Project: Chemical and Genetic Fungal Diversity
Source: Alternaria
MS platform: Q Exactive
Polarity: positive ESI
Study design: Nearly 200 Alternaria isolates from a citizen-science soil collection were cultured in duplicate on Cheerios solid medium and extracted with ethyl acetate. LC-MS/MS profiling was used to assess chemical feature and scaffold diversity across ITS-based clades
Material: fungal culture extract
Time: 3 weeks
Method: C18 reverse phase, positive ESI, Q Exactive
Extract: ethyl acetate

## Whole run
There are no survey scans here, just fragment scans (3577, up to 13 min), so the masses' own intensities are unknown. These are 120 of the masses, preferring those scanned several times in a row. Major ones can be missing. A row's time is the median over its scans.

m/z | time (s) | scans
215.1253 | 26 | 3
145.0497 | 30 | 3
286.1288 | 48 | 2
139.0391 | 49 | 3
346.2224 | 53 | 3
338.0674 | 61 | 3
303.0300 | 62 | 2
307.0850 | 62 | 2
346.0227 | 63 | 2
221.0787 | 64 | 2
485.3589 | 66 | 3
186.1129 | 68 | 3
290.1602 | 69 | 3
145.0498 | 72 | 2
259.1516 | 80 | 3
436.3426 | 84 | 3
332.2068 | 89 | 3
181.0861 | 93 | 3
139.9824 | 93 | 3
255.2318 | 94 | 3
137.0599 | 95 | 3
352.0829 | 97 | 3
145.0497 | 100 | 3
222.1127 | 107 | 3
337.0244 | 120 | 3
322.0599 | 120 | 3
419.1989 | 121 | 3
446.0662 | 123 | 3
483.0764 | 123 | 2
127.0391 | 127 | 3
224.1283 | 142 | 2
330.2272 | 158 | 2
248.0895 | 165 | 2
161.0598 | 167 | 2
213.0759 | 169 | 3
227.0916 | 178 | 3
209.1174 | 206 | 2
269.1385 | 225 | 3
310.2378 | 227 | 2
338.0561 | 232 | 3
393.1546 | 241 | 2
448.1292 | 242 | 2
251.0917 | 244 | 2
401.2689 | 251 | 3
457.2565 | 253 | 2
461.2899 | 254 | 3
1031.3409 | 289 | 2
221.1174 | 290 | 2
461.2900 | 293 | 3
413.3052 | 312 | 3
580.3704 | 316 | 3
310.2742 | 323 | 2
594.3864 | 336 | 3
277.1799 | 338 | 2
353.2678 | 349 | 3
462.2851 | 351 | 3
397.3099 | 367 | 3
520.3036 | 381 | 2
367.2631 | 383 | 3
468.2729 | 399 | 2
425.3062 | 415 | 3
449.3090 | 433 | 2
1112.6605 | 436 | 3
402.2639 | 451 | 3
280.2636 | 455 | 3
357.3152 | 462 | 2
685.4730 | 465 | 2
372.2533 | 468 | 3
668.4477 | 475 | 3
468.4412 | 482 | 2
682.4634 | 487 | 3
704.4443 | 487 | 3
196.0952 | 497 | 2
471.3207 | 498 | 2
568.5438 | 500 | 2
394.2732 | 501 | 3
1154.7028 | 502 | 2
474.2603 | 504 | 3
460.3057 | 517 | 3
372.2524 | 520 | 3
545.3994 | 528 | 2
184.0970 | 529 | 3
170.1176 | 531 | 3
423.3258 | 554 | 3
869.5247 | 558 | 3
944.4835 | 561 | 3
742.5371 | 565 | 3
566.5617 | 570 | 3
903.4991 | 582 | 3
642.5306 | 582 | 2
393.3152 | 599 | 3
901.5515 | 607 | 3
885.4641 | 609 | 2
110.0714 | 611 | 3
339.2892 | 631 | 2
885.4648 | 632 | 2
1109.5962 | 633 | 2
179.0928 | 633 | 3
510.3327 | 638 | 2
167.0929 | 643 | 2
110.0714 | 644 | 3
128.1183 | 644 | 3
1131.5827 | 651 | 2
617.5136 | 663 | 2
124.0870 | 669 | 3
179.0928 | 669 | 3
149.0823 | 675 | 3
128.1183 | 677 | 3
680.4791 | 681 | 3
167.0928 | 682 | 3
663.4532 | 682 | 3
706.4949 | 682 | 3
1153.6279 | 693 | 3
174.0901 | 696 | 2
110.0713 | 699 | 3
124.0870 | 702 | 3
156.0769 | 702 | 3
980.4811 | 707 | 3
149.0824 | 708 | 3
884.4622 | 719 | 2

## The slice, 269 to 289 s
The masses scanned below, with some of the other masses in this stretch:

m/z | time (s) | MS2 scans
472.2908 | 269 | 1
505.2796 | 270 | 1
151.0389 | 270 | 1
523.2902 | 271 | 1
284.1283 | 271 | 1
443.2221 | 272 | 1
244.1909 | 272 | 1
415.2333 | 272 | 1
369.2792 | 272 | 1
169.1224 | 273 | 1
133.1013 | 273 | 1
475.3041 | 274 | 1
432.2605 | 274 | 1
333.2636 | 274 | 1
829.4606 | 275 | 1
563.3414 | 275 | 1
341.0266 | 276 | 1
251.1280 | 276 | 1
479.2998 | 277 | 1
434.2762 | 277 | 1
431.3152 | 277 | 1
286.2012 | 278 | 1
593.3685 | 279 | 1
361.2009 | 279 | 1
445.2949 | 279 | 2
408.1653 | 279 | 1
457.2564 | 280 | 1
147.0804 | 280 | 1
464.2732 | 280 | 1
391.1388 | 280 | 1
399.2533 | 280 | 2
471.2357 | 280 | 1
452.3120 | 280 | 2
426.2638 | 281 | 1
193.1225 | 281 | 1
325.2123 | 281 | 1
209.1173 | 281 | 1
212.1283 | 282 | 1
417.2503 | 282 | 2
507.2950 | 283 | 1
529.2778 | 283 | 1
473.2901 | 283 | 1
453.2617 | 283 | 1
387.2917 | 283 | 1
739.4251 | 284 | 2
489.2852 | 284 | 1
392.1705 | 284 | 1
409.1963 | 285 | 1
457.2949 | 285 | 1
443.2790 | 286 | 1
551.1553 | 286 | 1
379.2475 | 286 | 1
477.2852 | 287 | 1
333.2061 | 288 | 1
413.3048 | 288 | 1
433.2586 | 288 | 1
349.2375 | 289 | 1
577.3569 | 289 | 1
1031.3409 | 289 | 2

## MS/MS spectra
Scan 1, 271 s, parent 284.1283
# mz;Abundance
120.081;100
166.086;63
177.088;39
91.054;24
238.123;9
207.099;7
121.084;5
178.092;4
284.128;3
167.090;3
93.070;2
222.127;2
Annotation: Best structure, with high confidence: O=C(Cc1ccccc1)NC(Cc1ccccc1)C(=O)O (C17H17NO3, [M+H]+).
Chance of each structure for C17H17NO3 [M+H]+: O=C(Cc1ccccc1)NC(Cc1ccccc1)C(=O)O 90%; other 10%
Annotated peaks: 284.128 = precursor; 238.123 = C16H16NO+; 166.086 = C9H12NO2+ from *NC(Cc1ccccc1)C(=O)O; 120.081 = C8H10N+ phenylalanine immonium; 91.054 = C7H7+ benzyl/tropylium

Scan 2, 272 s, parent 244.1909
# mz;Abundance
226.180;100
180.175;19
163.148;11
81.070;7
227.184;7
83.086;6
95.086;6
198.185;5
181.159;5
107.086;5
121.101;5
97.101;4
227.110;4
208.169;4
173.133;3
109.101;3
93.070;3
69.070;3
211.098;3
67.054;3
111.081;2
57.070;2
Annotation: Likely formula C13H25NO3 ([M+H]+, ion C13H26NO3+). Class: Fatty Acyls.
Chance of each structure for C13H25NO3 [M+H]+: 13-amino-13-oxotridecanoic acid, NC(=O)CCCCCCCCCCCC(=O)O (in silico) 21%; other 79%
Annotated peaks: 226.180 = C13H24NO2+; 198.185 = C12H24NO+; 181.159 = C12H21O+; 180.175 = C12H22N+; 163.148 = C12H19+; 121.101 = C9H13+; 107.086 = C8H11+; 97.101 = C7H13+; 95.086 = C7H11+; 83.086 = C6H11+; 81.070 = C6H9+

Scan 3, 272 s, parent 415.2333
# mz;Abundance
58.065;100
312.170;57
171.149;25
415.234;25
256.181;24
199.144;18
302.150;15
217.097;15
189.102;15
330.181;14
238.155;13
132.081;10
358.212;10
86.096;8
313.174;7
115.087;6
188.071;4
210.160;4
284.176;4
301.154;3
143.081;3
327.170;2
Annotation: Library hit: Tentoxin; C22H30N4O4; [M+H]+; CC(C)CC1NC(=O)C(C)N(C)C(=O)CNC(=O)C(=Cc2ccccc2)N(C)C1=O. Regioisomers cannot be ruled out by MS2. Belongs to Organic acids and derivatives > Carboxylic acids and derivatives.
Annotated peaks: 415.234 = precursor; 358.212 = C20H28N3O3+; 330.181 = C18H24N3O3+; 327.170 = C19H23N2O3+; 312.170 = C18H22N3O2+; 302.150 = C16H20N3O3+; 301.154 = C17H21N2O3+; 284.176 = C17H22N3O+; 256.181 = C16H22N3+; 238.155 = C12H20N3O2+; 217.097 = C12H13N2O2+; 210.160 = C11H20N3O+; 199.144 = C10H19N2O2+; 189.102 = C11H13N2O+; 188.071 = C11H10NO2+; 171.149 = C9H19N2O+; 143.081 = C6H11N2O2+; 132.081 = C9H10N+; 115.087 = C5H11N2O+; 86.096 = C5H12N+; 58.065 = C3H8N+

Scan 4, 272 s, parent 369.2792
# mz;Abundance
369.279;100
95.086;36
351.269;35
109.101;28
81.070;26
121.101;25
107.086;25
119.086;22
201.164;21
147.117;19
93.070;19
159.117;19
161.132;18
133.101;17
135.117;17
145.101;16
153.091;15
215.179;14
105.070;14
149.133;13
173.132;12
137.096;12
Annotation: The ion is C25H37O2+.
Annotated peaks: 369.279 = precursor; 351.269 = C25H35O+; 215.179 = C16H23+; 201.164 = C15H21+; 173.132 = C13H17+; 161.132 = C12H17+; 159.117 = C12H15+; 153.091 = C9H13O2+; 149.133 = C11H17+; 147.117 = C11H15+; 145.101 = C11H13+; 137.096 = C9H13O+; 135.117 = C10H15+; 133.101 = C10H13+; 121.101 = C9H13+; 119.086 = C9H11+; 109.101 = C8H13+; 107.086 = C8H11+; 105.070 = C8H9+; 95.086 = C7H11+; 93.070 = C7H9+; 81.070 = C6H9+

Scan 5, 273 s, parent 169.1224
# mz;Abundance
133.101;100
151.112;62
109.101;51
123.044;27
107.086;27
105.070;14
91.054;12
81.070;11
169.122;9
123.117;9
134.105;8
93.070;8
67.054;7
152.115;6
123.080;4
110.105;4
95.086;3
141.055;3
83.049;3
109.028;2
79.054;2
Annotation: The ion is C10H17O2+. Class: Lactones.
Annotated peaks: 169.122 = precursor; 151.112 = C10H15O+; 133.101 = C10H13+; 123.117 = C9H15+; 123.080 = C8H11O+; 109.101 = C8H13+; 107.086 = C8H11+; 105.070 = C8H9+; 93.070 = C7H9+; 91.054 = C7H7+; 81.070 = C6H9+; 67.054 = C5H7+

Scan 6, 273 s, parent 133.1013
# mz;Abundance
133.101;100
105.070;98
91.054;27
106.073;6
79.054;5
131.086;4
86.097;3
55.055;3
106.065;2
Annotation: The ion is C10H13+.
Annotated peaks: 133.101 = precursor; 105.070 = C8H9+; 91.054 = C7H7+; 79.054 = C6H7+

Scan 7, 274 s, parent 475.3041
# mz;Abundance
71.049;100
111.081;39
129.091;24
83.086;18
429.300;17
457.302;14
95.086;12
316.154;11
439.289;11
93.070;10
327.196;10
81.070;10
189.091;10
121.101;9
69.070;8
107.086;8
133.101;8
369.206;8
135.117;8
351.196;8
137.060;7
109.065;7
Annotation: The ion is C28H43O6+.
Annotated peaks: 429.300 = C27H41O4+; 327.196 = C21H27O3+; 189.091 = C12H13O2+; 137.060 = C8H9O2+; 135.117 = C10H15+; 133.101 = C10H13+; 129.091 = C7H13O2+; 121.101 = C9H13+; 111.081 = C7H11O+; 109.065 = C7H9O+; 107.086 = C8H11+; 95.086 = C7H11+; 93.070 = C7H9+; 83.086 = C6H11+; 81.070 = C6H9+; 71.049 = C4H7O+; 69.070 = C5H9+

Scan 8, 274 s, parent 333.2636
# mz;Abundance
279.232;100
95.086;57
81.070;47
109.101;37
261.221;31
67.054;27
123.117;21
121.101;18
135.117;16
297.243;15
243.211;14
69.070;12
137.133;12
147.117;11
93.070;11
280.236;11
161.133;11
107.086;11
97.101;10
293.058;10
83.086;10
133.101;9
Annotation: Likely formula C18H36O5 ([M+H]+, ion C18H37O5+). Class: Fatty Acyls.
Annotated peaks: 297.243 = C18H33O3+; 279.232 = C18H31O2+; 261.221 = C18H29O+; 243.211 = C18H27+; 161.133 = C12H17+; 147.117 = C11H15+; 137.133 = C10H17+; 135.117 = C10H15+; 133.101 = C10H13+; 123.117 = C9H15+; 121.101 = C9H13+; 109.101 = C8H13+; 107.086 = C8H11+; 97.101 = C7H13+; 95.086 = C7H11+; 93.070 = C7H9+; 83.086 = C6H11+; 81.070 = C6H9+; 69.070 = C5H9+; 67.054 = C5H7+

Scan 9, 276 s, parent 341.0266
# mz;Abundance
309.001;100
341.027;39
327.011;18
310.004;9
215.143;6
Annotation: Likely formula C15H10O8 ([M+Na]+, ion C15H10NaO8+).
Chance of each structure for C15H10O8 [M+Na]+: Lateropyrone, COC(=O)c1oc(=O)c2c(O)c3c(=O)cc(C)oc3cc2c1O 24%; 4-O-Carbomethoxylamellicolic anhydride, COC(=O)c1c(O)c2c3c(c(O)cc(O)c3c1C)C(=O)OC2=O 15%; other 61%
Annotated peaks: 341.027 = precursor; 327.011 = C14H8NaO8+

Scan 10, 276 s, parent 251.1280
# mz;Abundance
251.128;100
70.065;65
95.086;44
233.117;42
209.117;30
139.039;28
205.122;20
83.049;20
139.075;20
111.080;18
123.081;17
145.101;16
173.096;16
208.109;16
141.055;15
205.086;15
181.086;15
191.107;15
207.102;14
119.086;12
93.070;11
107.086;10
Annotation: Losses from the precursor: H2O to 233.117, C2H2O to 209.117, CH2O2 to 205.122, C2H6O to 205.086. By mass alone: 145.101 C11H13+, 141.055 C7H9O3+, 139.039 C7H7O3+, 123.081 C8H11O+, 119.086 C9H11+, 111.080 C7H11O+, 107.086 C8H11+, 95.086 C7H11+, 93.070 C7H9+, 83.049 C5H7O+, 70.065 C4H8N+. Commonly read as 70.065 (proline immonium), though other structures fit.

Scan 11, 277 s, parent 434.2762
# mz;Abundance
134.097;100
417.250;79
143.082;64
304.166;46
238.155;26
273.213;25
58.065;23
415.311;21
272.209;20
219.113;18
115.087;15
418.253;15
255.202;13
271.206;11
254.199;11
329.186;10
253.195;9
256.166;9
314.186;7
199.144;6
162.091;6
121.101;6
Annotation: Likely formula C22H32N4O4 ([M+NH4]+, ion C22H36N5O4+). Class: Carboxylic acids and derivatives.
Annotated peaks: 417.250 = C22H33N4O4+; 329.186 = C19H25N2O3+; 314.186 = C18H24N3O2+; 304.166 = C16H22N3O3+; 272.209 = C12H26N5O2+; 271.206 = C19H27O+; 256.166 = C12H22N3O3+; 253.195 = C19H25+; 238.155 = C12H20N3O2+; 219.113 = C12H15N2O2+; 199.144 = C10H19N2O2+; 162.091 = C10H12NO+; 143.082 = C6H11N2O2+; 134.097 = C9H12N+; 121.101 = C9H13+; 115.087 = C5H11N2O+; 58.065 = C3H8N+

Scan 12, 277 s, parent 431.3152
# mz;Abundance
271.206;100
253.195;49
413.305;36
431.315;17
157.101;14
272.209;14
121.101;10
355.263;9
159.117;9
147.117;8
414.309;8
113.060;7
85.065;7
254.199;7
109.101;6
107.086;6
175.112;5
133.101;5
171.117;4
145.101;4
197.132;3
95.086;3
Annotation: The ion is C27H43O4+. Class: Steroids and steroid derivatives.
Annotated peaks: 431.315 = precursor; 413.305 = C27H41O3+; 355.263 = C24H35O2+; 271.206 = C19H27O+; 253.195 = C19H25+; 175.112 = C12H15O+; 171.117 = C13H15+; 159.117 = C12H15+; 157.101 = C12H13+; 147.117 = C11H15+; 145.101 = C11H13+; 133.101 = C10H13+; 121.101 = C9H13+; 113.060 = C6H9O2+; 109.101 = C8H13+; 107.086 = C8H11+; 85.065 = C5H9O+

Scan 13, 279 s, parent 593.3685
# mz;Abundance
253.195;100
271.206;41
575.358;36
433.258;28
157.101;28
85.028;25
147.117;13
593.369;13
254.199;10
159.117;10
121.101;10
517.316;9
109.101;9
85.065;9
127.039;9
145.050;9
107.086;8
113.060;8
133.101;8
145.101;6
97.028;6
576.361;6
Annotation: The ion is C33H53O9+.
Annotated peaks: 593.369 = precursor; 575.358 = C33H51O8+; 517.316 = C30H45O7+; 433.258 = C25H37O6+; 271.206 = C19H27O+; 253.195 = C19H25+; 159.117 = C12H15+; 157.101 = C12H13+; 147.117 = C11H15+; 145.101 = C11H13+; 145.050 = C6H9O4+; 133.101 = C10H13+; 127.039 = C6H7O3+; 121.101 = C9H13+; 113.060 = C6H9O2+; 109.101 = C8H13+; 107.086 = C8H11+; 97.028 = C5H5O2+; 85.065 = C5H9O+; 85.028 = C4H5O2+

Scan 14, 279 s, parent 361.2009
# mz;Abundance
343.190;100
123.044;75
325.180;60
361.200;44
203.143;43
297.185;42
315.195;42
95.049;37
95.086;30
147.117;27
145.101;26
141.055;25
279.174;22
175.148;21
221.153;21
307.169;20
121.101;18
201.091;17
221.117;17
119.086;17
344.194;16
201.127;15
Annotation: The ion is C21H29O5+. Class: Prenol lipids.
Annotated peaks: 361.200 = precursor; 343.190 = C21H27O4+; 325.180 = C21H25O3+; 315.195 = C20H27O3+; 307.169 = C21H23O2+; 297.185 = C20H25O2+; 279.174 = C20H23O+; 221.153 = C14H21O2+; 221.117 = C13H17O3+; 203.143 = C14H19O+; 201.127 = C14H17O+; 201.091 = C13H13O2+; 175.148 = C13H19+; 147.117 = C11H15+; 145.101 = C11H13+; 141.055 = C7H9O3+; 123.044 = C7H7O2+; 121.101 = C9H13+; 119.086 = C9H11+; 95.086 = C7H11+; 95.049 = C6H7O+

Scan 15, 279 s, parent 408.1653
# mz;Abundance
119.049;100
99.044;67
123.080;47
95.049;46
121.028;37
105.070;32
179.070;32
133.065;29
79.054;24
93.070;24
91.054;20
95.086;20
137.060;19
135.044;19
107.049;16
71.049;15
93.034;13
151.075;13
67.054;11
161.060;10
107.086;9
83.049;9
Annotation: Likely formula C20H22O8 ([M+NH4]+, ion C20H26NO8+).
Annotated peaks: 179.070 = C10H11O3+; 161.060 = C10H9O2+; 151.075 = C9H11O2+; 137.060 = C8H9O2+; 135.044 = C8H7O2+; 133.065 = C9H9O+; 123.080 = C8H11O+; 121.028 = C7H5O2+; 119.049 = C8H7O+; 107.086 = C8H11+; 107.049 = C7H7O+; 105.070 = C8H9+; 99.044 = C5H7O2+; 95.086 = C7H11+; 95.049 = C6H7O+; 93.070 = C7H9+; 93.034 = C6H5O+; 91.054 = C7H7+; 83.049 = C5H7O+; 79.054 = C6H7+; 71.049 = C4H7O+; 67.054 = C5H7+

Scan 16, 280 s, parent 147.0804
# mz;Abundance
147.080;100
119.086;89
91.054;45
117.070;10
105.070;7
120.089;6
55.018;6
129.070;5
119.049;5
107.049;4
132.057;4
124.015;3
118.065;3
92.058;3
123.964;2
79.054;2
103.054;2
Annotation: The ion is C10H11O+.
Annotated peaks: 147.080 = precursor; 129.070 = C10H9+; 119.086 = C9H11+; 119.049 = C8H7O+; 117.070 = C9H9+; 107.049 = C7H7O+; 105.070 = C8H9+; 91.054 = C7H7+; 55.018 = C3H3O+

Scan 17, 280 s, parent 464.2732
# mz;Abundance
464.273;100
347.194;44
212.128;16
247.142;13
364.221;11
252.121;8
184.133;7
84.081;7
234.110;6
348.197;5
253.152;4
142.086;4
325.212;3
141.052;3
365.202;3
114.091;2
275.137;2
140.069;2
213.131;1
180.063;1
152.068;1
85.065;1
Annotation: Likely formula C22H39N3O6 ([M+Na]+, ion C22H39N3NaO6+).
Annotated peaks: 464.273 = precursor; 364.221 = C17H31N3NaO4+; 347.194 = C17H28N2NaO4+; 325.212 = C17H29N2O4+; 275.137 = C13H20N2NaO3+; 253.152 = C11H22N2NaO3+; 252.121 = C11H19NNaO4+; 247.142 = C12H20N2NaO2+; 234.110 = C11H17NNaO3+; 212.128 = C11H18NO3+; 184.133 = C10H18NO2+; 142.086 = C7H12NO2+; 141.052 = C5H10NaO3+; 140.069 = C5H11NNaO2+; 114.091 = C6H12NO+; 84.081 = C5H10N+

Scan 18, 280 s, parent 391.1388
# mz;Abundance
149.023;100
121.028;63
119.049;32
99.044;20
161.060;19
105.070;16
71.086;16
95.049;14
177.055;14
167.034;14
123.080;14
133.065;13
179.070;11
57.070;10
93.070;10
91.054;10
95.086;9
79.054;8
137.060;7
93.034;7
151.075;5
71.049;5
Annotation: Appears at about the same time as scan 15, and together they fit one molecule, C20H22O8, as [M+NH4]+ there and [M+H]+ here. The ion is then C20H23O8+.
Annotated peaks: 179.070 = C10H11O3+; 177.055 = C10H9O3+; 167.034 = C8H7O4+; 161.060 = C10H9O2+; 151.075 = C9H11O2+; 149.023 = C8H5O3+; 137.060 = C8H9O2+; 133.065 = C9H9O+; 123.080 = C8H11O+; 121.028 = C7H5O2+; 119.049 = C8H7O+; 105.070 = C8H9+; 99.044 = C5H7O2+; 95.086 = C7H11+; 95.049 = C6H7O+; 93.070 = C7H9+; 93.034 = C6H5O+; 91.054 = C7H7+; 79.054 = C6H7+; 71.086 = C5H11+; 71.049 = C4H7O+; 57.070 = C4H9+

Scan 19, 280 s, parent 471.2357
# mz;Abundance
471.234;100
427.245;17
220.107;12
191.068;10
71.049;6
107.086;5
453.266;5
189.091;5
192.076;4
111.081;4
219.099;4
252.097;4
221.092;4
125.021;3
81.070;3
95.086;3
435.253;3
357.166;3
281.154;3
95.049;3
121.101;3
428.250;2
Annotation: Likely formula C25H36O7 ([M+Na]+, ion C25H36NaO7+).
Annotated peaks: 471.234 = precursor; 427.245 = C24H36NaO5+; 281.154 = C19H21O2+; 219.099 = C11H16NaO3+; 191.068 = C9H12NaO3+; 189.091 = C12H13O2+; 125.021 = C4H6NaO3+; 121.101 = C9H13+; 111.081 = C7H11O+; 107.086 = C8H11+; 95.086 = C7H11+; 95.049 = C6H7O+; 81.070 = C6H9+; 71.049 = C4H7O+

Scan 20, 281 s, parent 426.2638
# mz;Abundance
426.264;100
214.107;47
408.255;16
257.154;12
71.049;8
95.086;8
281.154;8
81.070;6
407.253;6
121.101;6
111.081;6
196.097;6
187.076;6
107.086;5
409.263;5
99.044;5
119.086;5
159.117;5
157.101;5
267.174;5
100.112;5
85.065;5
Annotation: The ion is C26H36NO4+.
Annotated peaks: 426.264 = precursor; 409.263 = C26H35NO3+•; 408.255 = C26H34NO3+; 281.154 = C19H21O2+; 267.174 = C19H23O+; 257.154 = C17H21O2+; 214.107 = C10H16NO4+; 196.097 = C10H14NO3+; 187.076 = C12H11O2+; 159.117 = C12H15+; 157.101 = C12H13+; 121.101 = C9H13+; 119.086 = C9H11+; 111.081 = C7H11O+; 107.086 = C8H11+; 100.112 = C6H14N+; 99.044 = C5H7O2+; 95.086 = C7H11+; 85.065 = C5H9O+; 81.070 = C6H9+; 71.049 = C4H7O+

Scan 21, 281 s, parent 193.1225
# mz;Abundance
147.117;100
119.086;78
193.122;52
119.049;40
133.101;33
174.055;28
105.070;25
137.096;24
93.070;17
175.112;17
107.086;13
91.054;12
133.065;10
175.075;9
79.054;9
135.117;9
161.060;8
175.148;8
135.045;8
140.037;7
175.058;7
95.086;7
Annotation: The ion is C12H17O2+.
Annotated peaks: 193.122 = precursor; 175.112 = C12H15O+; 147.117 = C11H15+; 137.096 = C9H13O+; 135.117 = C10H15+; 135.045 = C8H7O2+; 133.101 = C10H13+; 133.065 = C9H9O+; 119.086 = C9H11+; 119.049 = C8H7O+; 107.086 = C8H11+; 105.070 = C8H9+; 95.086 = C7H11+; 93.070 = C7H9+; 91.054 = C7H7+; 79.054 = C6H7+

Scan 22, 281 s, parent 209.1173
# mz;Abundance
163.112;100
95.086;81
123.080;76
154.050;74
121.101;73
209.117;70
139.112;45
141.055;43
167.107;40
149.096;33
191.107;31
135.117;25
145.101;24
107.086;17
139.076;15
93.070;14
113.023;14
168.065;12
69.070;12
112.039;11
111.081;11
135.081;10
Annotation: The ion is C12H17O3+.
Annotated peaks: 209.117 = precursor; 191.107 = C12H15O2+; 167.107 = C10H15O2+; 163.112 = C11H15O+; 149.096 = C10H13O+; 145.101 = C11H13+; 141.055 = C7H9O3+; 139.112 = C9H15O+; 139.076 = C8H11O2+; 135.117 = C10H15+; 135.081 = C9H11O+; 123.080 = C8H11O+; 121.101 = C9H13+; 113.023 = C5H5O3+; 111.081 = C7H11O+; 107.086 = C8H11+; 95.086 = C7H11+; 93.070 = C7H9+; 69.070 = C5H9+

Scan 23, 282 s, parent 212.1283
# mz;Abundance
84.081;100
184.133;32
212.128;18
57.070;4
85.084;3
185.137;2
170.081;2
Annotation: The ion is C11H18NO3+.
Annotated peaks: 212.128 = precursor; 184.133 = C10H18NO2+; 84.081 = C5H10N+

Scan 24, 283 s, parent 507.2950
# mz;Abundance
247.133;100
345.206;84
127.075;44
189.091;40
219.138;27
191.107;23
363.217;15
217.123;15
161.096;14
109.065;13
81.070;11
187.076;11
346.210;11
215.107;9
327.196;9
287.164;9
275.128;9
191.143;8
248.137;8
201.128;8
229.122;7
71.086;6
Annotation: The ion is C28H43O8+.
Annotated peaks: 363.217 = C21H31O5+; 345.206 = C21H29O4+; 327.196 = C21H27O3+; 287.164 = C18H23O3+; 275.128 = C16H19O4+; 247.133 = C15H19O3+; 229.122 = C15H17O2+; 219.138 = C14H19O2+; 217.123 = C14H17O2+; 215.107 = C14H15O2+; 201.128 = C14H17O+; 191.143 = C13H19O+; 191.107 = C12H15O2+; 189.091 = C12H13O2+; 187.076 = C12H11O2+; 161.096 = C11H13O+; 127.075 = C7H11O2+; 109.065 = C7H9O+; 81.070 = C6H9+; 71.086 = C5H11+

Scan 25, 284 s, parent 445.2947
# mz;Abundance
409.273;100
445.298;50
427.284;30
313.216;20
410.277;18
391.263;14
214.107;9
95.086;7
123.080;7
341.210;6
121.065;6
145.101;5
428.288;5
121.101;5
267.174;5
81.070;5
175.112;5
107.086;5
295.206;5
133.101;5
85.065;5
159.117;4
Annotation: The ion is C27H41O5+.
Annotated peaks: 445.298 = precursor; 427.284 = C27H39O4+; 409.273 = C27H37O3+; 391.263 = C27H35O2+; 341.210 = C22H29O3+; 313.216 = C21H29O2+; 295.206 = C21H27O+; 267.174 = C19H23O+; 175.112 = C12H15O+; 159.117 = C12H15+; 145.101 = C11H13+; 133.101 = C10H13+; 123.080 = C8H11O+; 121.101 = C9H13+; 121.065 = C8H9O+; 107.086 = C8H11+; 95.086 = C7H11+; 85.065 = C5H9O+; 81.070 = C6H9+

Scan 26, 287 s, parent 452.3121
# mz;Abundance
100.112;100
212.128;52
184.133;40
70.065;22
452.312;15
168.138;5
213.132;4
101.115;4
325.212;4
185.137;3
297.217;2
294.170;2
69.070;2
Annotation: Likely formula C24H41N3O5 ([M+H]+, ion C24H42N3O5+). Class: Peptidomimetics.
Annotated peaks: 452.312 = precursor; 212.128 = C11H18NO3+; 184.133 = C10H18NO2+; 168.138 = C10H18NO+; 100.112 = C6H14N+; 70.065 = C4H8N+

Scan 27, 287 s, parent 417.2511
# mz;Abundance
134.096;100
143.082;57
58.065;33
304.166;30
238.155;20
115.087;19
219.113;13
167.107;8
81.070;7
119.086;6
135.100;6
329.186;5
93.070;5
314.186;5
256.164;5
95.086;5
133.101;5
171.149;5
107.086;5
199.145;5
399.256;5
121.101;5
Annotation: Likely formula C22H32N4O4 ([M+H]+, ion C22H33N4O4+).
Annotated peaks: 329.186 = C19H25N2O3+; 314.186 = C18H24N3O2+; 304.166 = C16H22N3O3+; 238.155 = C12H20N3O2+; 219.113 = C12H15N2O2+; 171.149 = C9H19N2O+; 167.107 = C10H15O2+; 143.082 = C6H11N2O2+; 134.096 = C9H12N+; 133.101 = C10H13+; 121.101 = C9H13+; 119.086 = C9H11+; 115.087 = C5H11N2O+; 107.086 = C8H11+; 95.086 = C7H11+; 93.070 = C7H9+; 81.070 = C6H9+; 58.065 = C3H8N+

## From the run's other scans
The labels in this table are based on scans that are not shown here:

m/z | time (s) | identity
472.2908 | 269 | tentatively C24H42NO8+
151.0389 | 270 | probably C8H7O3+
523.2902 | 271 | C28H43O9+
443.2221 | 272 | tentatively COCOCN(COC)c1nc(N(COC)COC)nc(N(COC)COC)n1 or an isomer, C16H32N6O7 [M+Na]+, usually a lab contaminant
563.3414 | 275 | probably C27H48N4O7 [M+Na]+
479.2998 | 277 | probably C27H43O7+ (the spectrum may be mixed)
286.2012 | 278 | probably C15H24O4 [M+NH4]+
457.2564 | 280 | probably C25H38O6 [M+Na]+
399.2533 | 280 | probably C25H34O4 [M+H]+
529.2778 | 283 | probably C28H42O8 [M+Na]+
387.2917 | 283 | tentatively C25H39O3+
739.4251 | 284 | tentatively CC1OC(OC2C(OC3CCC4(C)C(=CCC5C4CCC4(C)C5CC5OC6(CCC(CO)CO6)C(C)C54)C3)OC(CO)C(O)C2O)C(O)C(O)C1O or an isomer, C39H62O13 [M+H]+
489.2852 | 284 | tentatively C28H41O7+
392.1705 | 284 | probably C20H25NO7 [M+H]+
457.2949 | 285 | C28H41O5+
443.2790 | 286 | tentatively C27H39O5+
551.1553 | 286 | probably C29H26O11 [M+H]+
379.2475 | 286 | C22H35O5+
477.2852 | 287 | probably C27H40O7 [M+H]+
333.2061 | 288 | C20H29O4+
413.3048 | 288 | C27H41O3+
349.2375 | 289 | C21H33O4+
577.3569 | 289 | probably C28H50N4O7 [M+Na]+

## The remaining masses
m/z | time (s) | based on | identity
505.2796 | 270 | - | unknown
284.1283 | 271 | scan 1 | O=C(Cc1ccccc1)NC(Cc1ccccc1)C(=O)O, C17H17NO3 [M+H]+
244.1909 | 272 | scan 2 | probably C13H25NO3 [M+H]+
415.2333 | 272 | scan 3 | putatively Tentoxin or an isomer, C22H30N4O4 [M+H]+
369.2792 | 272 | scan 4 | C25H37O2+
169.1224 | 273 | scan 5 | C10H17O2+
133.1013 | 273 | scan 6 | C10H13+
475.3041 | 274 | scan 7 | C28H43O6+
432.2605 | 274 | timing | probably [M+NH4]+ of the molecule that gives 415.2333 (putatively Tentoxin or an isomer)
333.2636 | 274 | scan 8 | probably C18H36O5 [M+H]+
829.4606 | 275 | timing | probably [2M+H]+ of the molecule that gives 415.2333 (putatively Tentoxin or an isomer)
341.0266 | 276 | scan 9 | probably C15H10O8 [M+Na]+
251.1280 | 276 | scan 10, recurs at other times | unknown (perhaps background, or a peak's tail)
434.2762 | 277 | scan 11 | probably C22H32N4O4 [M+NH4]+
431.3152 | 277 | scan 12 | C27H43O4+
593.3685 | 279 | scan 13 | C33H53O9+
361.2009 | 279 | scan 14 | C21H29O5+
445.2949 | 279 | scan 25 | C27H41O5+
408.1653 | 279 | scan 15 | probably C20H22O8 [M+NH4]+
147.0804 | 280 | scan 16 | C10H11O+
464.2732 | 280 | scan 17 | probably C22H39N3O6 [M+Na]+
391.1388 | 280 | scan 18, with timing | probably [M+H]+ of the molecule that gives 408.1653 (C20H22O8)
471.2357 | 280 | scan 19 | probably C25H36O7 [M+Na]+
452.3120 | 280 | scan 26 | probably C24H41N3O5 [M+H]+
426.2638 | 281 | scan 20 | C26H36NO4+
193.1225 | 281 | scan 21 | C12H17O2+
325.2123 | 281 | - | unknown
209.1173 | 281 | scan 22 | C12H17O3+
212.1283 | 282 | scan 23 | C11H18NO3+
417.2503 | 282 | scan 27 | probably C22H32N4O4 [M+H]+
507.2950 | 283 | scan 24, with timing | probably [M+H]+ of the molecule that gives 529.2778 (C28H42O8)
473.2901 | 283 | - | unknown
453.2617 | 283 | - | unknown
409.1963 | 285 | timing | probably [M+NH4]+ of the molecule that gives 392.1705 (C20H25NO7)
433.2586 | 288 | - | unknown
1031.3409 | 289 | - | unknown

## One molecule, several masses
- At 272 s, 3 masses probably come from one molecule, putatively Tentoxin or an isomer (C22H30N4O4): 415.2333 [M+H]+, 432.2605 [M+NH4]+ and 829.4606 [2M+H]+.
- At 279 s, 2 masses probably come from one molecule, C20H22O8: 408.1653 [M+NH4]+ and 391.1388 [M+H]+.
- At 283 s, 2 masses probably come from one molecule, C28H42O8: 529.2778 [M+Na]+ and 507.2950 [M+H]+.
- At 284 s, 2 masses probably come from one molecule, C20H25NO7: 392.1705 [M+H]+ and 409.1963 [M+NH4]+.